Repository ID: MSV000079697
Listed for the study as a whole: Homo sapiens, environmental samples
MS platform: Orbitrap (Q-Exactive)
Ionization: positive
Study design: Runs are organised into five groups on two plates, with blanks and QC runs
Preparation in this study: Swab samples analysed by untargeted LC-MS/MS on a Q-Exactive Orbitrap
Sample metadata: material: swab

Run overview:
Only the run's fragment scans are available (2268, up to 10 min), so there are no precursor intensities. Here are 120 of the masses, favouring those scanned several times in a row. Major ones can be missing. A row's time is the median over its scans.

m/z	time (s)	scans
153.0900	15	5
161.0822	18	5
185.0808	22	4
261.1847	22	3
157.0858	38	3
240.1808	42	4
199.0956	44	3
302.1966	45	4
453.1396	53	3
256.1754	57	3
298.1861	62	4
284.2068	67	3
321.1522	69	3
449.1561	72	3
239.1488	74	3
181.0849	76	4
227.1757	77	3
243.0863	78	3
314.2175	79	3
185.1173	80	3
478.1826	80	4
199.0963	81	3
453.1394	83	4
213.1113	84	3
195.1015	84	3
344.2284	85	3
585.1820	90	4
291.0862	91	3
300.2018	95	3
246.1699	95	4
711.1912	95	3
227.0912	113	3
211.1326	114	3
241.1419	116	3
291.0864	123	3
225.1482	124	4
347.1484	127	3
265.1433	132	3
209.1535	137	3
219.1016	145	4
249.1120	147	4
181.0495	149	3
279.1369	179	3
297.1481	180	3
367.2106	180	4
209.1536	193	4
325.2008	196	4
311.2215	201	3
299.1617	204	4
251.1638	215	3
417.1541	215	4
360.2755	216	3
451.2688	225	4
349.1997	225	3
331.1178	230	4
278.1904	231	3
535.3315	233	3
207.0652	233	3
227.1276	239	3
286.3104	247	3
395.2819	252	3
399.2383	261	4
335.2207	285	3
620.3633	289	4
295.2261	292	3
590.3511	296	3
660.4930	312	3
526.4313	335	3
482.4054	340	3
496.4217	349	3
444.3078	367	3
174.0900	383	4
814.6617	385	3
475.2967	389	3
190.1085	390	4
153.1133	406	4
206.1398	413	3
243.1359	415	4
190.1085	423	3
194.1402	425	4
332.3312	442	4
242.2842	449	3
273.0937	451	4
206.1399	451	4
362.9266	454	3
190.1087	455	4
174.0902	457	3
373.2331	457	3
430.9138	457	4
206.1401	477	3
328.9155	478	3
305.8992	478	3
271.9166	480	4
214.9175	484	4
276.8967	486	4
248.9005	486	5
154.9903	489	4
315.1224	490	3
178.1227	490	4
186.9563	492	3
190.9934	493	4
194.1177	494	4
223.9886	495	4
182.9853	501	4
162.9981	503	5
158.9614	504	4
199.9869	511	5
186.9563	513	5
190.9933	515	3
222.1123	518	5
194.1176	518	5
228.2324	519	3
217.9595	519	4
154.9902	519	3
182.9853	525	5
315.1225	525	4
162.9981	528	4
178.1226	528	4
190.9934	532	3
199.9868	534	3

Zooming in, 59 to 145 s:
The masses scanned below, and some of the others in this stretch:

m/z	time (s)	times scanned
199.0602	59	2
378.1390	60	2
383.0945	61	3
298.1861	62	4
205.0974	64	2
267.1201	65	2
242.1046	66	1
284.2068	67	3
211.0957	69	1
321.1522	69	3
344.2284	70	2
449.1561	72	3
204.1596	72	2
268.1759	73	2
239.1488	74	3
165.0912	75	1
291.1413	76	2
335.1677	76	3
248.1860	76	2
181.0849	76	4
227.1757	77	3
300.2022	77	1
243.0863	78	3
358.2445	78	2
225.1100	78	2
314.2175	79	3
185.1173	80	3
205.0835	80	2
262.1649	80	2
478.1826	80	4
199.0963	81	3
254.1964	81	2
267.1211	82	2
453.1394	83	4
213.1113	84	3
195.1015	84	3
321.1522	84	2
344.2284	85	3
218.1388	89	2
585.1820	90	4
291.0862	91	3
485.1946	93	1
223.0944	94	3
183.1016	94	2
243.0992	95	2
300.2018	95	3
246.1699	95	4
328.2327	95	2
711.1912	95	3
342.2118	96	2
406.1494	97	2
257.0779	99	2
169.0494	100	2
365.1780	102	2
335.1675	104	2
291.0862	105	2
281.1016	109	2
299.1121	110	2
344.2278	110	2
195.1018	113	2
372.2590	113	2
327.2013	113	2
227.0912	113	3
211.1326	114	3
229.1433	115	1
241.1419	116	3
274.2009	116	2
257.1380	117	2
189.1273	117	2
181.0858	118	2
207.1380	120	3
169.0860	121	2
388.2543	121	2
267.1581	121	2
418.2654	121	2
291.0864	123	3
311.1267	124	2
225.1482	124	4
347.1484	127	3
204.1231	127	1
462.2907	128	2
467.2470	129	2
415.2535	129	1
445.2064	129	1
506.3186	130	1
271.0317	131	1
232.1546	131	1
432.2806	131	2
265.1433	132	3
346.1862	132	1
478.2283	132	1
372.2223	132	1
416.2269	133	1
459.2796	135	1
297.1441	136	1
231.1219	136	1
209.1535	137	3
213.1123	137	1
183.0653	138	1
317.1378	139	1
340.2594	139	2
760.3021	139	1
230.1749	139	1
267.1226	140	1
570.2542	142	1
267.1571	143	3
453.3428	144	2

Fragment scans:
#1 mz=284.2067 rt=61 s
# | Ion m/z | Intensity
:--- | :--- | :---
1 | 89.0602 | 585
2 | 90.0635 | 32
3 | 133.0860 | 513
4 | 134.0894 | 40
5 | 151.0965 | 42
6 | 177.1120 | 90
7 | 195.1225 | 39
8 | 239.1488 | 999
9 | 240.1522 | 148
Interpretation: Tentatively 3,6,9,12,15-Pentaoxaheptadecan-1-ol, CCOCCOCCOCCOCCOCCO (C12H26O6, [M+NH4]+). Class: Organooxygen compounds.
Chance of each structure for C12H26O6 [M+NH4]+: 3,6,9,12,15-Pentaoxaheptadecan-1-ol, CCOCCOCCOCCOCCOCCO (0.55) | other (0.45)
Assigned peaks: 89.0602 = C4H9O2+ | 133.0860 = C6H13O3+ | 151.0965 = C6H15O4+ | 239.1488 = C10H23O6+ (C2H7N lost)

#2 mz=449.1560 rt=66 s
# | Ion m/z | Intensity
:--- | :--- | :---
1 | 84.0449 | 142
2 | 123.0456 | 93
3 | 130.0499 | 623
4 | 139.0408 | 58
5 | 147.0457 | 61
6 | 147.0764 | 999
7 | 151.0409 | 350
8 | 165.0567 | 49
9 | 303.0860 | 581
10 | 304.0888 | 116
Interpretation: C21H25N2O9+; most likely C21H24N2O9 as [M+H]+. No structure assigned.
Chance of each structure for C21H24N2O9 [M+H]+: NC(=O)CCC(NCc1c(O)cc(O)c2c1OC(c1ccc(O)c(O)c1)C(O)C2)C(=O)O (in silico) (0.15) | other (0.85)
Assigned peaks: 84.0449 = C4H6NO+ | 130.0499 = C5H8NO3+ | 147.0764 = C5H11N2O3+ | 303.0860 = C16H15O6+

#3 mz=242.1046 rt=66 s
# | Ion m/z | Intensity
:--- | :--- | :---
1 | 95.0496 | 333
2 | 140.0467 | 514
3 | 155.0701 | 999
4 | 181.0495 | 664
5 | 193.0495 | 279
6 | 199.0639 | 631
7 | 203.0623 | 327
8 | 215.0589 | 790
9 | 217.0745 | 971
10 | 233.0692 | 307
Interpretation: Fragments with one fitting formula: 95.0496 C6H7O+. Formula: undetermined. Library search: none.

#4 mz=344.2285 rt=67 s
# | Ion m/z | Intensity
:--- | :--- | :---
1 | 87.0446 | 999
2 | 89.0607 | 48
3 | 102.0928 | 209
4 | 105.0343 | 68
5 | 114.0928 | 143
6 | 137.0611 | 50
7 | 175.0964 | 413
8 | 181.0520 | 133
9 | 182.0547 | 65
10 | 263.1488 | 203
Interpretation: Tentatively heptaethylene glycol, OCCOCCOCCOCCOCCOCCOCCO (C14H30O8, [M+NH4]+). This scan alone may not settle the call.
Chance of each structure for C14H30O8 [M+NH4]+: heptaethylene glycol, OCCOCCOCCOCCOCCOCCOCCO (0.67) | other (0.33)
Assigned peaks: 87.0446 = C4H7O2+ | 89.0607 = C4H9O2+ | 105.0343 = C7H5O+ | 175.0964 = C8H15O4+ | 263.1488 = C12H23O6+

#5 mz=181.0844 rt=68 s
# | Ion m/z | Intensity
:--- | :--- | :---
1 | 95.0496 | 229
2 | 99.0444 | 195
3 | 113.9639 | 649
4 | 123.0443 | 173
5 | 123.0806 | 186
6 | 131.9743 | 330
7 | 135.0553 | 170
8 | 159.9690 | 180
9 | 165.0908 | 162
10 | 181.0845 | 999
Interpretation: Best ion formula, uncertain: C8H14NaO3+. This spectrum alone may not be enough to confirm it.

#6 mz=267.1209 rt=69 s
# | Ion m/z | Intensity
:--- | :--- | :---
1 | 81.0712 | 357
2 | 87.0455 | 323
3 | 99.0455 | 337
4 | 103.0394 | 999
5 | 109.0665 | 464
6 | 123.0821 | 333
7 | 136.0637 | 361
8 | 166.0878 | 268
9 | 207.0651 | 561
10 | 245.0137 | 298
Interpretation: Fragments with one fitting formula: 103.0394 C4H7O3+. Formula: undetermined. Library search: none.

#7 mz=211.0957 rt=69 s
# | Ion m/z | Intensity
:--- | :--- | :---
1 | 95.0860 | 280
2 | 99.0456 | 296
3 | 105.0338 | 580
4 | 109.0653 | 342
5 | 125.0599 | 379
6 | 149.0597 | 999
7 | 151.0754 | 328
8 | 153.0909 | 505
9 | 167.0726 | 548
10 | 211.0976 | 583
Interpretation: C11H15O4+; most likely C11H14O4 as [M+H]+. No structure assigned.
Chance of each structure for C11H14O4 [M+H]+: 2-(2-Hydroxyethoxy)ethyl benzoate, O=C(OCCOCCO)c1ccccc1 (0.41) | other (0.59)
Assigned peaks: 95.0860 = C7H11+ | 105.0338 = C7H5O+ | 109.0653 = C7H9O+ | 125.0599 = C7H9O2+ (C4H6O2 lost) | 149.0597 = C9H9O2+ (C2H6O2 lost) | 151.0754 = C9H11O2+ (C2H4O2 lost) | 153.0909 = C9H13O2+ (C2H2O2 lost) | 211.0976 = C11H15O4+ precursor

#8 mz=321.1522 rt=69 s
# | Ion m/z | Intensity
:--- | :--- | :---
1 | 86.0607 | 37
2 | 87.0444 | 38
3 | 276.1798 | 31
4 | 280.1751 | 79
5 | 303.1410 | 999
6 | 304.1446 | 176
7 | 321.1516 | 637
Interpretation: Losses from the precursor: H2O to 303.1410. Formula candidates: C18H25O3S+, score 0.17. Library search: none.

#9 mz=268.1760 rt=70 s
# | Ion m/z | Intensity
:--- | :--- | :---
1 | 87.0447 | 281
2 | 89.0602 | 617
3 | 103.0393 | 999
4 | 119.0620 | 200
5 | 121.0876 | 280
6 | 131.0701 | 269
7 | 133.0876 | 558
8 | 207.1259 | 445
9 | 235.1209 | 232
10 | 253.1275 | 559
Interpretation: Best ion formula, uncertain: C11H26NO6+. This scan alone may not settle the call.

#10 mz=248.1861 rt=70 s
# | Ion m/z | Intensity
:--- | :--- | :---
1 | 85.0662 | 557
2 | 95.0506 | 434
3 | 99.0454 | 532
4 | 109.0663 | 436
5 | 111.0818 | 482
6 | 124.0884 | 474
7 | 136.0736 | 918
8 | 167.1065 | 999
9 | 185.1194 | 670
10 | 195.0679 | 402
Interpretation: Best ion formula, uncertain: C12H26NO4+.

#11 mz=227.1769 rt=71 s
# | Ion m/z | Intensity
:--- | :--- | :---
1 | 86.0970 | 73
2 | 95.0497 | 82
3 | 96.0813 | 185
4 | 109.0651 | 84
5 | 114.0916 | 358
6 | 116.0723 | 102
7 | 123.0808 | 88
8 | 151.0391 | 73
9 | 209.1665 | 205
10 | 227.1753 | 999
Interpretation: Possibly a dimer of the ion at 114.0916. Losses from the precursor: H2O to 209.1665. Fragments with one fitting formula: 123.0808 C8H11O+, 114.0916 C6H12NO+, 109.0651 C7H9O+, 96.0813 C6H10N+, 95.0497 C6H7O+, 86.0970 C5H12N+. Commonly read as 86.0970 (leucine or isoleucine immonium), though other structures fit. Formula: undetermined. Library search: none.

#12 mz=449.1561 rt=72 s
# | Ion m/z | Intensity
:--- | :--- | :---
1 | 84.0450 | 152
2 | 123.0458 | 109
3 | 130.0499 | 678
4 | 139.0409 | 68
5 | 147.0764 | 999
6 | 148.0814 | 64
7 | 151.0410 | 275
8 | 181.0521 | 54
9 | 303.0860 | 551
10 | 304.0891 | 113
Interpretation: C21H25N2O9+; most likely C21H24N2O9 as [M+H]+. No structure assigned.
Chance of each structure for C21H24N2O9 [M+H]+: NC(=O)CCC(NCc1c(O)cc(O)c2c1OC(c1ccc(O)c(O)c1)C(O)C2)C(=O)O (in silico) (0.15) | other (0.85)
Assigned peaks: 84.0450 = C4H6NO+ | 130.0499 = C5H8NO3+ | 147.0764 = C5H11N2O3+ | 303.0860 = C16H15O6+

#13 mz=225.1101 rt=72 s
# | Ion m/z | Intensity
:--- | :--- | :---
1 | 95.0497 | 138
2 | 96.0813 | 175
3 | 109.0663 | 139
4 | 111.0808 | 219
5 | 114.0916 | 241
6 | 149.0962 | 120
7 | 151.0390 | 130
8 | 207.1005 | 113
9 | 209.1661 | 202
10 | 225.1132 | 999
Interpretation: Losses from the precursor: H2O to 207.1005. Fragments with one fitting formula: 114.0916 C6H12NO+, 111.0808 C7H11O+, 96.0813 C6H10N+. Formula: undetermined. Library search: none.

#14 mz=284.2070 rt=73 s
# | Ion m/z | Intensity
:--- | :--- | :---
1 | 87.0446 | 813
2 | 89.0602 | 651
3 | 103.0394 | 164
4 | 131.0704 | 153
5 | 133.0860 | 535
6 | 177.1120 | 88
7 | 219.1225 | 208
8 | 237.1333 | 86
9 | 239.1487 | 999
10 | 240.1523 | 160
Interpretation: Best ion formula, uncertain: C12H30NO6+.
Chance of each structure for C12H26O6 [M+NH4]+: 3,6,9,12,15-Pentaoxaheptadecan-1-ol, CCOCCOCCOCCOCCOCCO (0.18) | CCOC(COCCOCCOCCO)OCC (in silico) (0.03) | other (0.79)
Assigned peaks: 87.0446 = C4H7O2+ | 89.0602 = C4H9O2+ | 103.0394 = C4H7O3+ | 131.0704 = C6H11O3+ | 133.0860 = C6H13O3+ | 239.1487 = C10H23O6+ (C2H7N lost)

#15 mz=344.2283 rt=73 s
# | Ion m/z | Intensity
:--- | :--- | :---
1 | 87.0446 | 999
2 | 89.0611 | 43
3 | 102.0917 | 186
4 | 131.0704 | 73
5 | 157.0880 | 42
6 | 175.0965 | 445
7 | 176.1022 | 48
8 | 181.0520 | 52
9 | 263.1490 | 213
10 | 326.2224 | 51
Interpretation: Likely heptaethylene glycol, OCCOCCOCCOCCOCCOCCOCCO (C14H30O8, [M+NH4]+). This scan alone may not settle the call.
Chance of each structure for C14H30O8 [M+NH4]+: heptaethylene glycol, OCCOCCOCCOCCOCCOCCOCCO (0.70) | other (0.30)
Assigned peaks: 87.0446 = C4H7O2+ | 131.0704 = C6H11O3+ | 175.0965 = C8H15O4+ | 263.1490 = C12H23O6+

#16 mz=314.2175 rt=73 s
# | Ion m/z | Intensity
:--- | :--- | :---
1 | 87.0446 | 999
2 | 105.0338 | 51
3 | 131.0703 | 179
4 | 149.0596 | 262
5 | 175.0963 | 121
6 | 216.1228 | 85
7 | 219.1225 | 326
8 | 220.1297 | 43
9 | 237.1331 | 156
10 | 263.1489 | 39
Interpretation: Best ion formula, uncertain: C13H32NO7+. This ion alone may not settle the call.
Assigned peaks: 87.0446 = C4H7O2+ | 105.0338 = C7H5O+ | 131.0703 = C6H11O3+ | 149.0596 = C9H9O2+ | 216.1228 = C10H18NO4+ | 219.1225 = C10H19O5+ | 237.1331 = C10H21O6+

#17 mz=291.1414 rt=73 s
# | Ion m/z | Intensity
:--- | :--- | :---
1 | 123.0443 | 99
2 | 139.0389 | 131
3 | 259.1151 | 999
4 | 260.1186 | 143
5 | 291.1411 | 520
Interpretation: Losses from the precursor: CH4O to 259.1151. Formula candidates: C11H24NaO7+, score 0.67; C17H23O2S+, score 0.15. Top candidate: [M+Na]+ of C11H24O7. If C11H24NaO7+: fragments: 259.1151 C10H20NaO6+, 139.0389 C7H7O3+, 123.0443 C7H7O2+. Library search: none.

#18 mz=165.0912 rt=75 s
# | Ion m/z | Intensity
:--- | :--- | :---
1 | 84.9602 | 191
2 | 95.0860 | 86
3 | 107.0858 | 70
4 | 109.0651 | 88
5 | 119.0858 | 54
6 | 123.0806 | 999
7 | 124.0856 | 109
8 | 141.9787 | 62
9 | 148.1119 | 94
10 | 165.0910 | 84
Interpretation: C10H13O2+; most likely C10H12O2 as [M+H]+. No structure assigned.
Assigned peaks: 95.0860 = C7H11+ (C3H2O2 lost) | 107.0858 = C8H11+ (C2H2O2 lost) | 109.0651 = C7H9O+ (C3H4O lost) | 119.0858 = C9H11+ (CH2O2 lost) | 123.0806 = C8H11O+ (C2H2O lost) | 165.0910 = C10H13O2+ precursor

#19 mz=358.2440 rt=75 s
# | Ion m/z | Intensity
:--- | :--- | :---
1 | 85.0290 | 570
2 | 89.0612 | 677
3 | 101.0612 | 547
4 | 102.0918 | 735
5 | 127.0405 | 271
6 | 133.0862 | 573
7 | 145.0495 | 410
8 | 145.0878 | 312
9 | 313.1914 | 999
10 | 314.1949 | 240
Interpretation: Best ion formula, uncertain: C15H36NO8+. This scan alone may not settle the call.

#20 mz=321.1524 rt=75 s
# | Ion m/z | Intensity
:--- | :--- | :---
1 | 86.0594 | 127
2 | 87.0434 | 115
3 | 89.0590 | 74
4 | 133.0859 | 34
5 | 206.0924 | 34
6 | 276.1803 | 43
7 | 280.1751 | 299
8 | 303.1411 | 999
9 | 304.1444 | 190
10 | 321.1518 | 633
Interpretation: Fragments with one fitting formula: 87.0434 C4H7O2+. Formula: undetermined. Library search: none.

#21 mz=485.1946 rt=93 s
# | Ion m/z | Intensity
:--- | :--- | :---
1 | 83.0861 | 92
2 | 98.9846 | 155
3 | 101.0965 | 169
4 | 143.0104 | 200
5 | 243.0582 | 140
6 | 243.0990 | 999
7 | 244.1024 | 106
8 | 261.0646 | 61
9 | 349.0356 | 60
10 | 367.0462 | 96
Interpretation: Possibly a dimer of the ion at 243.0990. Fragments with one fitting formula: 101.0965 C6H13O+, 83.0861 C6H11+. Formula: undetermined. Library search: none.

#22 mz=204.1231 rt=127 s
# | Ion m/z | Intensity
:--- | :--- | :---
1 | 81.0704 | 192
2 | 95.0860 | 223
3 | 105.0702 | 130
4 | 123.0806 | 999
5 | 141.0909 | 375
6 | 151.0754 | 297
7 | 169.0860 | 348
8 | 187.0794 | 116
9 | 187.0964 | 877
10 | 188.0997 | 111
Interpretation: Composition C9H18NO4+; not identified further.
Assigned peaks: 81.0704 = C6H9+ | 95.0860 = C7H11+ | 105.0702 = C8H9+ | 123.0806 = C8H11O+ | 141.0909 = C8H13O2+ (CH5NO2 lost) | 151.0754 = C9H11O2+ (2 H2O + NH3 lost) | 169.0860 = C9H13O3+ (H2O + NH3 lost) | 187.0964 = C9H15O4+ (NH3 lost)

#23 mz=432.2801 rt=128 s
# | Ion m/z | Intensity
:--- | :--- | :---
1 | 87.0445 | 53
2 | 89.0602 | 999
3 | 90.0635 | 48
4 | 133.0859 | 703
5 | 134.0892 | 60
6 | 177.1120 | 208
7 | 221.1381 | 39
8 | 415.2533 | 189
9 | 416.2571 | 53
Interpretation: Likely Nonaethylene glycol, OCCOCCOCCOCCOCCOCCOCCOCCOCCO (C18H38O10, [M+NH4]+). Class: Organooxygen compounds.
Chance of each structure for C18H38O10 [M+NH4]+: Nonaethylene glycol, OCCOCCOCCOCCOCCOCCOCCOCCOCCO (0.88) | other (0.12)
Assigned peaks: 87.0445 = C4H7O2+ | 89.0602 = C4H9O2+ | 133.0859 = C6H13O3+ | 177.1120 = C8H17O4+ | 415.2533 = C18H39O10+ (NH3 lost)

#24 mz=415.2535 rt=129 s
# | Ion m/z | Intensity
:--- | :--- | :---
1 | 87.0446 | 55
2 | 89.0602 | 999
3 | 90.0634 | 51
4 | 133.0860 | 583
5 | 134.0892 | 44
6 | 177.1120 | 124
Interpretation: Appears at about the same time as scan 23, and the two masses fit one molecule, C18H38O10, as [M+NH4]+ there and [M+H]+ here. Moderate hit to Nonaethylene glycol, C(COCCOCCOCCOCCOCCO)OCCOCCOCCO; C18H38O10 as [M+H]+. The formula is firmer than the structure. Class: Organic oxygen compounds > Organooxygen compounds.
Assigned peaks: 87.0446 = C4H7O2+ | 89.0602 = C4H9O2+ | 133.0860 = C6H13O3+ | 177.1120 = C8H17O4+

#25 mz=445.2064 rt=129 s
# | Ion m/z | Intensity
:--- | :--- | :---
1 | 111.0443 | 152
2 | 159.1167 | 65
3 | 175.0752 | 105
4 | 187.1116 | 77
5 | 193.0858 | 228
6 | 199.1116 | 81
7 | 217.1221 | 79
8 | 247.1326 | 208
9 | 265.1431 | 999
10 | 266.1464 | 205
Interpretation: Level 2: C21H32O10 | [M+H]+ | CC(C=CC1(O)C2(C)COC1(C)CC(OC1OC(CO)C(O)C(O)C1O)C2)=CC(=O)O Isomers are not excluded. (Prenol lipids).
Assigned peaks: 111.0443 = C6H7O2+ | 159.1167 = C12H15+ | 175.0752 = C11H11O2+ | 187.1116 = C13H15O+ | 193.0858 = C11H13O3+ | 199.1116 = C14H15O+ | 217.1221 = C14H17O2+ | 247.1326 = C15H19O3+ | 265.1431 = C15H21O4+

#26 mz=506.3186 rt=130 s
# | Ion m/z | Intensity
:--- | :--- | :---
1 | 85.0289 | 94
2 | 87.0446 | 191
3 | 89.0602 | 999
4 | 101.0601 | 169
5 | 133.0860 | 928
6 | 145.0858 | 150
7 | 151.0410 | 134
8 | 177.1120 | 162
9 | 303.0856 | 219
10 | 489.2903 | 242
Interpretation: C21H48NO12+; most likely C21H44O12 as [M+NH4]+. No structure assigned.
Chance of each structure for C21H44O12 [M+NH4]+: OCCOCCOCCOCCOCCOCC(O)COCCOCCOCCOCCO (in silico) (0.06) | OCCOCCOCCOCCOCCOCCOCC(O)COCCOCCOCCO (in silico) (0.06) | other (0.88)
Assigned peaks: 85.0289 = C4H5O2+ | 87.0446 = C4H7O2+ | 89.0602 = C4H9O2+ | 101.0601 = C5H9O2+ | 133.0860 = C6H13O3+ | 145.0858 = C7H13O3+ | 177.1120 = C8H17O4+ | 489.2903 = C21H45O12+ (NH3 lost)

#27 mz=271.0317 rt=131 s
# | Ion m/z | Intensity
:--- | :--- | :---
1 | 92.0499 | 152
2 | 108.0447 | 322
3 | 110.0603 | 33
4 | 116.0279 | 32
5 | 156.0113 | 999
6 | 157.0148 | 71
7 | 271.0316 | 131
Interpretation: sulfamethizole, C9H10N4O2S2, [M+H]+, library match (level 2). SMILES Cc1nnc(NS(=O)(=O)c2ccc(N)cc2)s1 No standard was run, so an isomer is possible. Belongs to Benzenoids > Benzene and substituted derivatives.
Assigned peaks: 92.0499 = C6H6N+ | 108.0447 = C6H6NO+ | 116.0279 = C3H6N3S+ | 156.0113 = C6H6NO2S+ | 271.0316 = C9H11N4O2S2+ precursor

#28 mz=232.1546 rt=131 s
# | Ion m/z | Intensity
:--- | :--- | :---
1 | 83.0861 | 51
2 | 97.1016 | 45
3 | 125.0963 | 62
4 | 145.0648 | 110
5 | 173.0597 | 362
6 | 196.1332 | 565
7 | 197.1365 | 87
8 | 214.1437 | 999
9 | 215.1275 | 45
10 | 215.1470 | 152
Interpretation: Composition C11H22NO4+; not identified further.
Assigned peaks: 83.0861 = C6H11+ | 97.1016 = C7H13+ | 125.0963 = C8H13O+ | 196.1332 = C11H18NO2+ (2 H2O lost) | 214.1437 = C11H20NO3+ (H2O lost) | 215.1275 = C11H19O4+ (NH3 lost)

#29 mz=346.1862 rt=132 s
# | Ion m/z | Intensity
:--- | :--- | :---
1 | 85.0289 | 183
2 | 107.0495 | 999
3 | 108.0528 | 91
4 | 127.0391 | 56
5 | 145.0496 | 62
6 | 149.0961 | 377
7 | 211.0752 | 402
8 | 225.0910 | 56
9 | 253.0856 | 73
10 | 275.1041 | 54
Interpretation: C16H28NO7+; most likely C16H24O7 as [M+NH4]+. No structure assigned.
Chance of each structure for C16H24O7 [M+NH4]+: Rhododendrin, CC(CCc1ccc(O)cc1)OC1OC(CO)C(O)C(O)C1O (0.46) | CC(O)CCc1ccc(OC2OC(CO)C(O)C(O)C2O)cc1 (0.17) | other (0.37)
Assigned peaks: 85.0289 = C4H5O2+ | 107.0495 = C7H7O+ | 127.0391 = C6H7O3+ | 145.0496 = C6H9O4+ | 149.0961 = C10H13O+

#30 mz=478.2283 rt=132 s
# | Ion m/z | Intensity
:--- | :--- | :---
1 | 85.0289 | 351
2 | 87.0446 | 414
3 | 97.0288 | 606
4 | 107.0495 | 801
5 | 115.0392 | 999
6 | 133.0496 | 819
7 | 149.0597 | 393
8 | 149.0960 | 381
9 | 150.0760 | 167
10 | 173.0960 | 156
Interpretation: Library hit: CC(CCc1ccc(O)cc1)OC1OC(COC2OCC(O)(CO)C2O)C(O)C(O)C1O; C21H32O11; [M+NH4]+. Isomers are not excluded. Class: Lipids and lipid-like molecules > Fatty Acyls.
Assigned peaks: 85.0289 = C4H5O2+ | 87.0446 = C4H7O2+ | 97.0288 = C5H5O2+ | 107.0495 = C7H7O+ | 115.0392 = C5H7O3+ | 133.0496 = C5H9O4+ | 149.0597 = C9H9O2+ | 149.0960 = C10H13O+ | 150.0760 = C5H12NO4+ | 173.0960 = C12H13O+

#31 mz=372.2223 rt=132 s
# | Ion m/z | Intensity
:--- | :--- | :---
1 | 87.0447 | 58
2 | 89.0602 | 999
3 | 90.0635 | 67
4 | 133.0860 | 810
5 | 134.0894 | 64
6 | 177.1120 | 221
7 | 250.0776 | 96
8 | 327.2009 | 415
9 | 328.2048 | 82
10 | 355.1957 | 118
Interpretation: C15H34NO9+; most likely C15H30O9 as [M+NH4]+. No structure assigned. Class: Carboxylic acids and derivatives.
Chance of each structure for C15H30O9 [M+NH4]+: O=C(O)CCOCCOCCOCCOCCOCCOCCO (0.43) | COC(=O)COCCOCCOCCOCCOCCOCCO (0.09) | other (0.48)
Assigned peaks: 87.0447 = C4H7O2+ | 89.0602 = C4H9O2+ | 133.0860 = C6H13O3+ | 177.1120 = C8H17O4+ | 327.2009 = C14H31O8+ (CH3NO lost) | 355.1957 = C15H31O9+ (NH3 lost)

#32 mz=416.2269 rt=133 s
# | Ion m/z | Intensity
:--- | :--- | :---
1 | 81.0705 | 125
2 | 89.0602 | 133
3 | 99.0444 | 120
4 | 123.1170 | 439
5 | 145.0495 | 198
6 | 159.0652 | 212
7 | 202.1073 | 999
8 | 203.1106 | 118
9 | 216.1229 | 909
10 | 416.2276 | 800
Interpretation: C20H34NO8+; most likely C20H33NO8 as [M+H]+. No structure assigned.
Assigned peaks: 81.0705 = C6H9+ | 89.0602 = C4H9O2+ | 99.0444 = C5H7O2+ | 123.1170 = C9H15+ | 145.0495 = C6H9O4+ | 159.0652 = C7H11O4+ | 202.1073 = C9H16NO4+ | 216.1229 = C10H18NO4+ | 416.2276 = C20H34NO8+ precursor

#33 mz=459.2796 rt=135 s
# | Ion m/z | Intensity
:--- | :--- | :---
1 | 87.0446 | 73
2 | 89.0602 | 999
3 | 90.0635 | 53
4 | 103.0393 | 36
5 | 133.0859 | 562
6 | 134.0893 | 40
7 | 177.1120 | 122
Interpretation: Tentative: decaethylene glycol (C20H42O11, [M+H]+), C(O)COCCOCCOCCOCCOCCOCCOCCOCCOCCO, or a close isomer. (Organic oxygen compounds / Organooxygen compounds).
Assigned peaks: 87.0446 = C4H7O2+ | 89.0602 = C4H9O2+ | 133.0859 = C6H13O3+ | 177.1120 = C8H17O4+

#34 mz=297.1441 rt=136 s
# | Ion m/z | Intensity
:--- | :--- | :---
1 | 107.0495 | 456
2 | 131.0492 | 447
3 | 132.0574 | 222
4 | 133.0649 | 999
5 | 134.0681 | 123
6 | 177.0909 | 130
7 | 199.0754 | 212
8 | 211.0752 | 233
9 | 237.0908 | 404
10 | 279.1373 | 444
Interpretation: Ion C14H21N2O5+; neutral C14H20N2O5, RDBE 6; structure open.
Assigned peaks: 107.0495 = C7H7O+ | 131.0492 = C9H7O+ | 132.0574 = C9H8O+• | 133.0649 = C9H9O+ | 177.0909 = C11H13O2+ | 199.0754 = C13H11O2+

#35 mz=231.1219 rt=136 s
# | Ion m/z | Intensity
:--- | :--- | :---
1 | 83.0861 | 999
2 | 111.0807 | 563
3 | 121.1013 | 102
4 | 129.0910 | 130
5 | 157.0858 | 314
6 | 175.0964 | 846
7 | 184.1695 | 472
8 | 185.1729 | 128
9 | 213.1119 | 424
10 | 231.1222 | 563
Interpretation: C11H19O5+; most likely C11H18O5 as [M+H]+. No structure assigned.
Chance of each structure for C11H18O5 [M+H]+: 8-(oxiran-2-ylmethoxy)-8-oxooctanoic acid, O=C(O)CCCCCCC(=O)OCC1CO1 (0.23) | other (0.77)
Assigned peaks: 83.0861 = C6H11+ | 111.0807 = C7H11O+ | 121.1013 = C9H13+ | 129.0910 = C7H13O2+ | 157.0858 = C8H13O3+ (C3H6O2 lost) | 175.0964 = C8H15O4+ (C3H4O lost) | 213.1119 = C11H17O4+ (H2O lost) | 231.1222 = C11H19O5+ precursor

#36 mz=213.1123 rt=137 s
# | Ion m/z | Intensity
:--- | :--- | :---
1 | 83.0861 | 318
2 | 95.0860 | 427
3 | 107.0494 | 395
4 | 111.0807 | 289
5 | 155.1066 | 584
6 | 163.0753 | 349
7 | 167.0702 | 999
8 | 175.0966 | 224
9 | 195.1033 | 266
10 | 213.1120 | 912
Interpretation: Composition C11H17O4+; not identified further.
Assigned peaks: 83.0861 = C6H11+ | 95.0860 = C7H11+ | 107.0494 = C7H7O+ | 111.0807 = C7H11O+ | 155.1066 = C9H15O2+ (C2H2O2 lost) | 163.0753 = C10H11O2+ | 167.0702 = C9H11O3+ (C2H6O lost) | 175.0966 = C8H15O4+ (C3H2 lost) | 213.1120 = C11H17O4+ precursor

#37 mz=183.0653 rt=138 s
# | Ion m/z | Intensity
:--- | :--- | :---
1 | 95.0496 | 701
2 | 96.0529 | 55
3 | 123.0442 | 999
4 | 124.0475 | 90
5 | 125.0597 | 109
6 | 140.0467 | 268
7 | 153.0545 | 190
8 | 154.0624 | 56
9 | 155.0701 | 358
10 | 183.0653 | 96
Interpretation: C9H11O4+; most likely C9H10O4 as [M+H]+. No structure assigned.
Chance of each structure for C9H10O4 [M+H]+: Syringaldehyde, COc1cc(C=O)cc(OC)c1O (0.29) | 5-hydroxy-2,4-dimethoxybenzaldehyde, COc1cc(OC)c(C=O)cc1O (0.03) | 4-hydroxy-2,5-dimethoxybenzaldehyde, COc1cc(C=O)c(OC)cc1O (0.03) | other (0.65)
Assigned peaks: 95.0496 = C6H7O+ (C3H4O3 lost) | 123.0442 = C7H7O2+ (C2H4O2 lost) | 125.0597 = C7H9O2+ (C2H2O2 lost) | 140.0467 = C7H8O3+• | 153.0545 = C8H9O3+ (CH2O lost) | 155.0701 = C8H11O3+ (CO lost) | 183.0653 = C9H11O4+ precursor

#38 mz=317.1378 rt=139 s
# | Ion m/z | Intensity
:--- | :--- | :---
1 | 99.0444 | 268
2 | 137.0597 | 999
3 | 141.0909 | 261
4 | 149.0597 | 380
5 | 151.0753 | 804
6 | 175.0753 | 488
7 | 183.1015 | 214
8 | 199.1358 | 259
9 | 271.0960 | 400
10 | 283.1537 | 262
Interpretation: The ion is best explained as C18H21O5+.
Assigned peaks: 99.0444 = C5H7O2+ | 137.0597 = C8H9O2+ | 141.0909 = C8H13O2+ | 149.0597 = C9H9O2+ | 151.0753 = C9H11O2+ | 175.0753 = C11H11O2+ | 183.1015 = C10H15O3+ | 271.0960 = C16H15O4+ (C2H6O lost)

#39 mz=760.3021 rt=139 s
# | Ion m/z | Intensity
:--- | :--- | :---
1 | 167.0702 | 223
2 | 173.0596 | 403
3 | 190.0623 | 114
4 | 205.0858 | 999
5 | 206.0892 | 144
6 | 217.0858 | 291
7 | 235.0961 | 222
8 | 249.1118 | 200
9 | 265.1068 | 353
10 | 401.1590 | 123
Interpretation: C34H46O18, seen as [M+NH4]+. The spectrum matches Eleutheroside E, COc1cc(C2OCC3C(c4cc(OC)c(OC5OC(CO)C(O)C(O)C5O)c(OC)c4)OCC23)cc(OC)c1OC1OC(CO)C(O)C(O)C1O (MSI level 2). A positional isomer or stereoisomer could give the same spectrum. (Lignan glycosides).
Assigned peaks: 167.0702 = C9H11O3+ | 173.0596 = C11H9O2+ | 190.0623 = C11H10O3+• | 205.0858 = C12H13O3+ | 217.0858 = C13H13O3+ | 235.0961 = C13H15O4+ | 265.1068 = C14H17O5+ | 401.1590 = C22H25O7+

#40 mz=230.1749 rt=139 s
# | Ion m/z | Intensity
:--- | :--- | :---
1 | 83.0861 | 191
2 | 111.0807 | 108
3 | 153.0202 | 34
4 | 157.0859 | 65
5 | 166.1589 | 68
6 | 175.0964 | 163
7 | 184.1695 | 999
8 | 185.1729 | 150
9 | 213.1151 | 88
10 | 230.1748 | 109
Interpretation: C12H24NO3+; most likely C12H23NO3 as [M+H]+. No structure assigned. Class: Carboxylic acids and derivatives.
Assigned peaks: 83.0861 = C6H11+ | 111.0807 = C7H11O+ | 157.0859 = C8H13O3+ (C4H11N lost) | 166.1589 = C11H20N+ (CH2O2 + H2O lost) | 184.1695 = C11H22NO+ (CH2O2 lost) | 230.1748 = C12H24NO3+ precursor

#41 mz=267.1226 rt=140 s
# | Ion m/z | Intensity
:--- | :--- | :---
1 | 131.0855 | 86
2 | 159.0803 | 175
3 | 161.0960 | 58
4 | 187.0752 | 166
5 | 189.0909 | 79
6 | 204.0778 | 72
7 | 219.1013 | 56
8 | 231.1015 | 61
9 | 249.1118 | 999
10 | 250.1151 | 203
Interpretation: C14H19O5+; most likely C14H18O5 as [M+H]+. No structure assigned.
Assigned peaks: 131.0855 = C10H11+ | 159.0803 = C11H11O+ | 161.0960 = C11H13O+ | 187.0752 = C12H11O2+ | 189.0909 = C12H13O2+ (C2H6O3 lost) | 219.1013 = C13H15O3+ (CH4O2 lost) | 231.1015 = C14H15O3+ (2 H2O lost) | 249.1118 = C14H17O4+ (H2O lost)

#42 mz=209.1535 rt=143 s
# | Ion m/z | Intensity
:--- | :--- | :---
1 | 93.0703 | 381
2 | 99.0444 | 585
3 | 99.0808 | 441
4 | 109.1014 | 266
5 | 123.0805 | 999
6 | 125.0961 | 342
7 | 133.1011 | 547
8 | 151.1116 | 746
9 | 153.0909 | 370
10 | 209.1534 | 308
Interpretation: Composition C13H21O2+; not identified further.
Assigned peaks: 93.0703 = C7H9+ | 99.0444 = C5H7O2+ | 99.0808 = C6H11O+ | 109.1014 = C8H13+ | 123.0805 = C8H11O+ (C5H10O lost) | 125.0961 = C8H13O+ (C5H8O lost) | 133.1011 = C10H13+ (C3H8O2 lost) | 151.1116 = C10H15O+ (C3H6O lost) | 153.0909 = C9H13O2+ (C4H8 lost) | 209.1534 = C13H21O2+ precursor

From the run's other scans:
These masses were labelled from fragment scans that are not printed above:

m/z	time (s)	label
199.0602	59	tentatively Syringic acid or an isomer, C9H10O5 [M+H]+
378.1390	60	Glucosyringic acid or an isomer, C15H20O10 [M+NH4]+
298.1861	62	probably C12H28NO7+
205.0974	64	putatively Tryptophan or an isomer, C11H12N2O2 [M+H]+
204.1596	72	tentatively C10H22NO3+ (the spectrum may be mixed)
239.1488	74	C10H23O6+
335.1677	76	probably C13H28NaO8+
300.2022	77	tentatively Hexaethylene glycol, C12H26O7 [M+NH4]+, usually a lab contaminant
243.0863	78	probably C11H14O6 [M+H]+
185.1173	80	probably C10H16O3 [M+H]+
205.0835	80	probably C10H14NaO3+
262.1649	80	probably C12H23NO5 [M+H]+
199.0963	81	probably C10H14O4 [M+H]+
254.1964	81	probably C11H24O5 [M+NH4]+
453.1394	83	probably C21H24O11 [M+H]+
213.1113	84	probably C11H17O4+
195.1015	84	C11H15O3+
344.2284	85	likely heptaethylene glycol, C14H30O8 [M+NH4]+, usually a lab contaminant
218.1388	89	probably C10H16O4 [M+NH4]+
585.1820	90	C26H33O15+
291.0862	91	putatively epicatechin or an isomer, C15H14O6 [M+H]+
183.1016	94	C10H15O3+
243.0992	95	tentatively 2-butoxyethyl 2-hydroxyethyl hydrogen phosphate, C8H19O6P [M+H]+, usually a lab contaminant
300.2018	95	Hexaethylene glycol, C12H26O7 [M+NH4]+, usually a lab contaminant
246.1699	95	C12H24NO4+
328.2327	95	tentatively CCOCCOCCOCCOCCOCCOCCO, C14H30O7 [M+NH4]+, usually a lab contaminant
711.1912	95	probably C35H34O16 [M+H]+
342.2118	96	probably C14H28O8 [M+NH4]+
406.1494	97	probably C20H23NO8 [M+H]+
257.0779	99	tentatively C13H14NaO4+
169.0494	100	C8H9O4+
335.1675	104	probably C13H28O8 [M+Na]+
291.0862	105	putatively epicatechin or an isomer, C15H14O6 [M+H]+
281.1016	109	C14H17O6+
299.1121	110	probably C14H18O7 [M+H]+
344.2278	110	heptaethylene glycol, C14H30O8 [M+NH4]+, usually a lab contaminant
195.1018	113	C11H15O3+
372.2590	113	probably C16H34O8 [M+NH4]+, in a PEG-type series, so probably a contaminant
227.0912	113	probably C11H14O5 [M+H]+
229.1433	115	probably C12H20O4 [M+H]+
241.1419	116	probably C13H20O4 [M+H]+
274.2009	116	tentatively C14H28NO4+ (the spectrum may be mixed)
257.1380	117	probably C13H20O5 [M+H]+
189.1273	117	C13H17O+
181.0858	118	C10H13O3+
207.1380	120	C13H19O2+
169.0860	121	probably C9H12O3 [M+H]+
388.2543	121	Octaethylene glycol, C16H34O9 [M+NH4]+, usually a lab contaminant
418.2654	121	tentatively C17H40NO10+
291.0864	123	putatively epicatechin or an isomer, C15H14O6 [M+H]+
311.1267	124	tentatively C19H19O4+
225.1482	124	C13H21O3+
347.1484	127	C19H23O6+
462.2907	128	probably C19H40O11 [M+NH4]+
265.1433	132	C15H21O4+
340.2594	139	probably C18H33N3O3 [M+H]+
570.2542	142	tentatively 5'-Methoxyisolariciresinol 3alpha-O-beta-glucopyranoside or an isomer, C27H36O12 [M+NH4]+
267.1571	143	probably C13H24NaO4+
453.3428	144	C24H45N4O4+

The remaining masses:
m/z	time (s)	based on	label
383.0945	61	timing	probably [M+Na]+ of the molecule that gives 378.1390 (Glucosyringic acid or an isomer)
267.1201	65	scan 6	not assigned
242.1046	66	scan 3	not assigned
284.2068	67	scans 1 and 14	tentatively 3,6,9,12,15-Pentaoxaheptadecan-1-ol, C12H26O6 [M+NH4]+, usually a lab contaminant
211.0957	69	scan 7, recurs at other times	probably C11H14O4 [M+H]+ (perhaps background, or a peak's tail)
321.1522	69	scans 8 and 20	not assigned
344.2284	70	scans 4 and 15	likely heptaethylene glycol, C14H30O8 [M+NH4]+, usually a lab contaminant
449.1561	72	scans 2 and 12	probably C21H24N2O9 [M+H]+
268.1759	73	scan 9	tentatively C11H26NO6+
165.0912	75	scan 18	probably C10H12O2 [M+H]+
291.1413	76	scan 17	not assigned
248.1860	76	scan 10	tentatively C12H26NO4+
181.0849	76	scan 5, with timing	tentatively C8H14NaO3+, though it may just be [M+H-H2O]+ of the molecule that gives 199.0963 (C10H14O4)
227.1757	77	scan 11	not assigned
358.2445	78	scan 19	tentatively C15H36NO8+
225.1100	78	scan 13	not assigned
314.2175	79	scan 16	tentatively C13H32NO7+
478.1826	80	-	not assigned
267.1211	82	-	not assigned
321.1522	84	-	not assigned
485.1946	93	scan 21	not assigned
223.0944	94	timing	probably [M+Na]+ of the molecule that gives 218.1388 (C10H16O4)
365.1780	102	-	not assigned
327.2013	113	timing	probably [M+H]+ of the molecule that gives 344.2278 (heptaethylene glycol), usually a lab contaminant
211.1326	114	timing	probably [M+H-H2O]+ of the molecule that gives 229.1433 (C12H20O4)
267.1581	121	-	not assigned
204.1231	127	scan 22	C9H18NO4+
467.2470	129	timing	probably [M+Na]+ of the molecule that gives 462.2907 (C19H40O11)
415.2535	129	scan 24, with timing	probably [M+H]+ of the molecule that gives 432.2806 (likely Nonaethylene glycol), usually a lab contaminant
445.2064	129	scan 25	putatively CC(C=CC1(O)C2(C)COC1(C)CC(OC1OC(CO)C(O)C(O)C1O)C2)=CC(=O)O or an isomer, C21H32O10 [M+H]+
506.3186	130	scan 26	probably C21H44O12 [M+NH4]+
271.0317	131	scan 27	putatively sulfamethizole, C9H10N4O2S2 [M+H]+, often an added standard
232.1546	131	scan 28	C11H22NO4+
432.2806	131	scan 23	likely Nonaethylene glycol, C18H38O10 [M+NH4]+, usually a lab contaminant
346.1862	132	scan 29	probably C16H24O7 [M+NH4]+
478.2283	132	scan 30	putatively CC(CCc1ccc(O)cc1)OC1OC(COC2OCC(O)(CO)C2O)C(O)C(O)C1O or an isomer, C21H32O11 [M+NH4]+
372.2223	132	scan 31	probably C15H30O9 [M+NH4]+
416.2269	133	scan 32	probably C20H33NO8 [M+H]+
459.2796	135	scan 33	tentatively decaethylene glycol or an isomer, C20H42O11 [M+H]+, usually a lab contaminant
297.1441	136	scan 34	C14H21N2O5+
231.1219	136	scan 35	probably C11H18O5 [M+H]+
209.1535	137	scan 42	C13H21O2+
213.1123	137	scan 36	C11H17O4+
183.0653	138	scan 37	probably C9H10O4 [M+H]+
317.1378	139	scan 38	C18H21O5+
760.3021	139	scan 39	putatively Eleutheroside E or an isomer, C34H46O18 [M+NH4]+
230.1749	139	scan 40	probably C12H23NO3 [M+H]+
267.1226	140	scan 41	probably C14H18O5 [M+H]+

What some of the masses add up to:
- At 60 s, 2 masses probably come from one molecule, Glucosyringic acid or an isomer (C15H20O10): 378.1390 [M+NH4]+ and 383.0945 [M+Na]+.
- At 89 s, 2 masses probably come from one molecule, C10H16O4: 218.1388 [M+NH4]+ and 223.0944 [M+Na]+.
- At 110 s, 2 masses probably come from one molecule, heptaethylene glycol (C14H30O8), usually a lab contaminant: 344.2278 [M+NH4]+ and 327.2013 [M+H]+.
- At 115 s, 2 masses probably come from one molecule, C12H20O4: 229.1433 [M+H]+ and 211.1326 [M+H-H2O]+.
- At 128 s, 2 masses probably come from one molecule, C19H40O11: 462.2907 [M+NH4]+ and 467.2470 [M+Na]+.
- At 131 s, 2 masses probably come from one molecule, likely Nonaethylene glycol (C18H38O10), usually a lab contaminant: 432.2806 [M+NH4]+ and 415.2535 [M+H]+.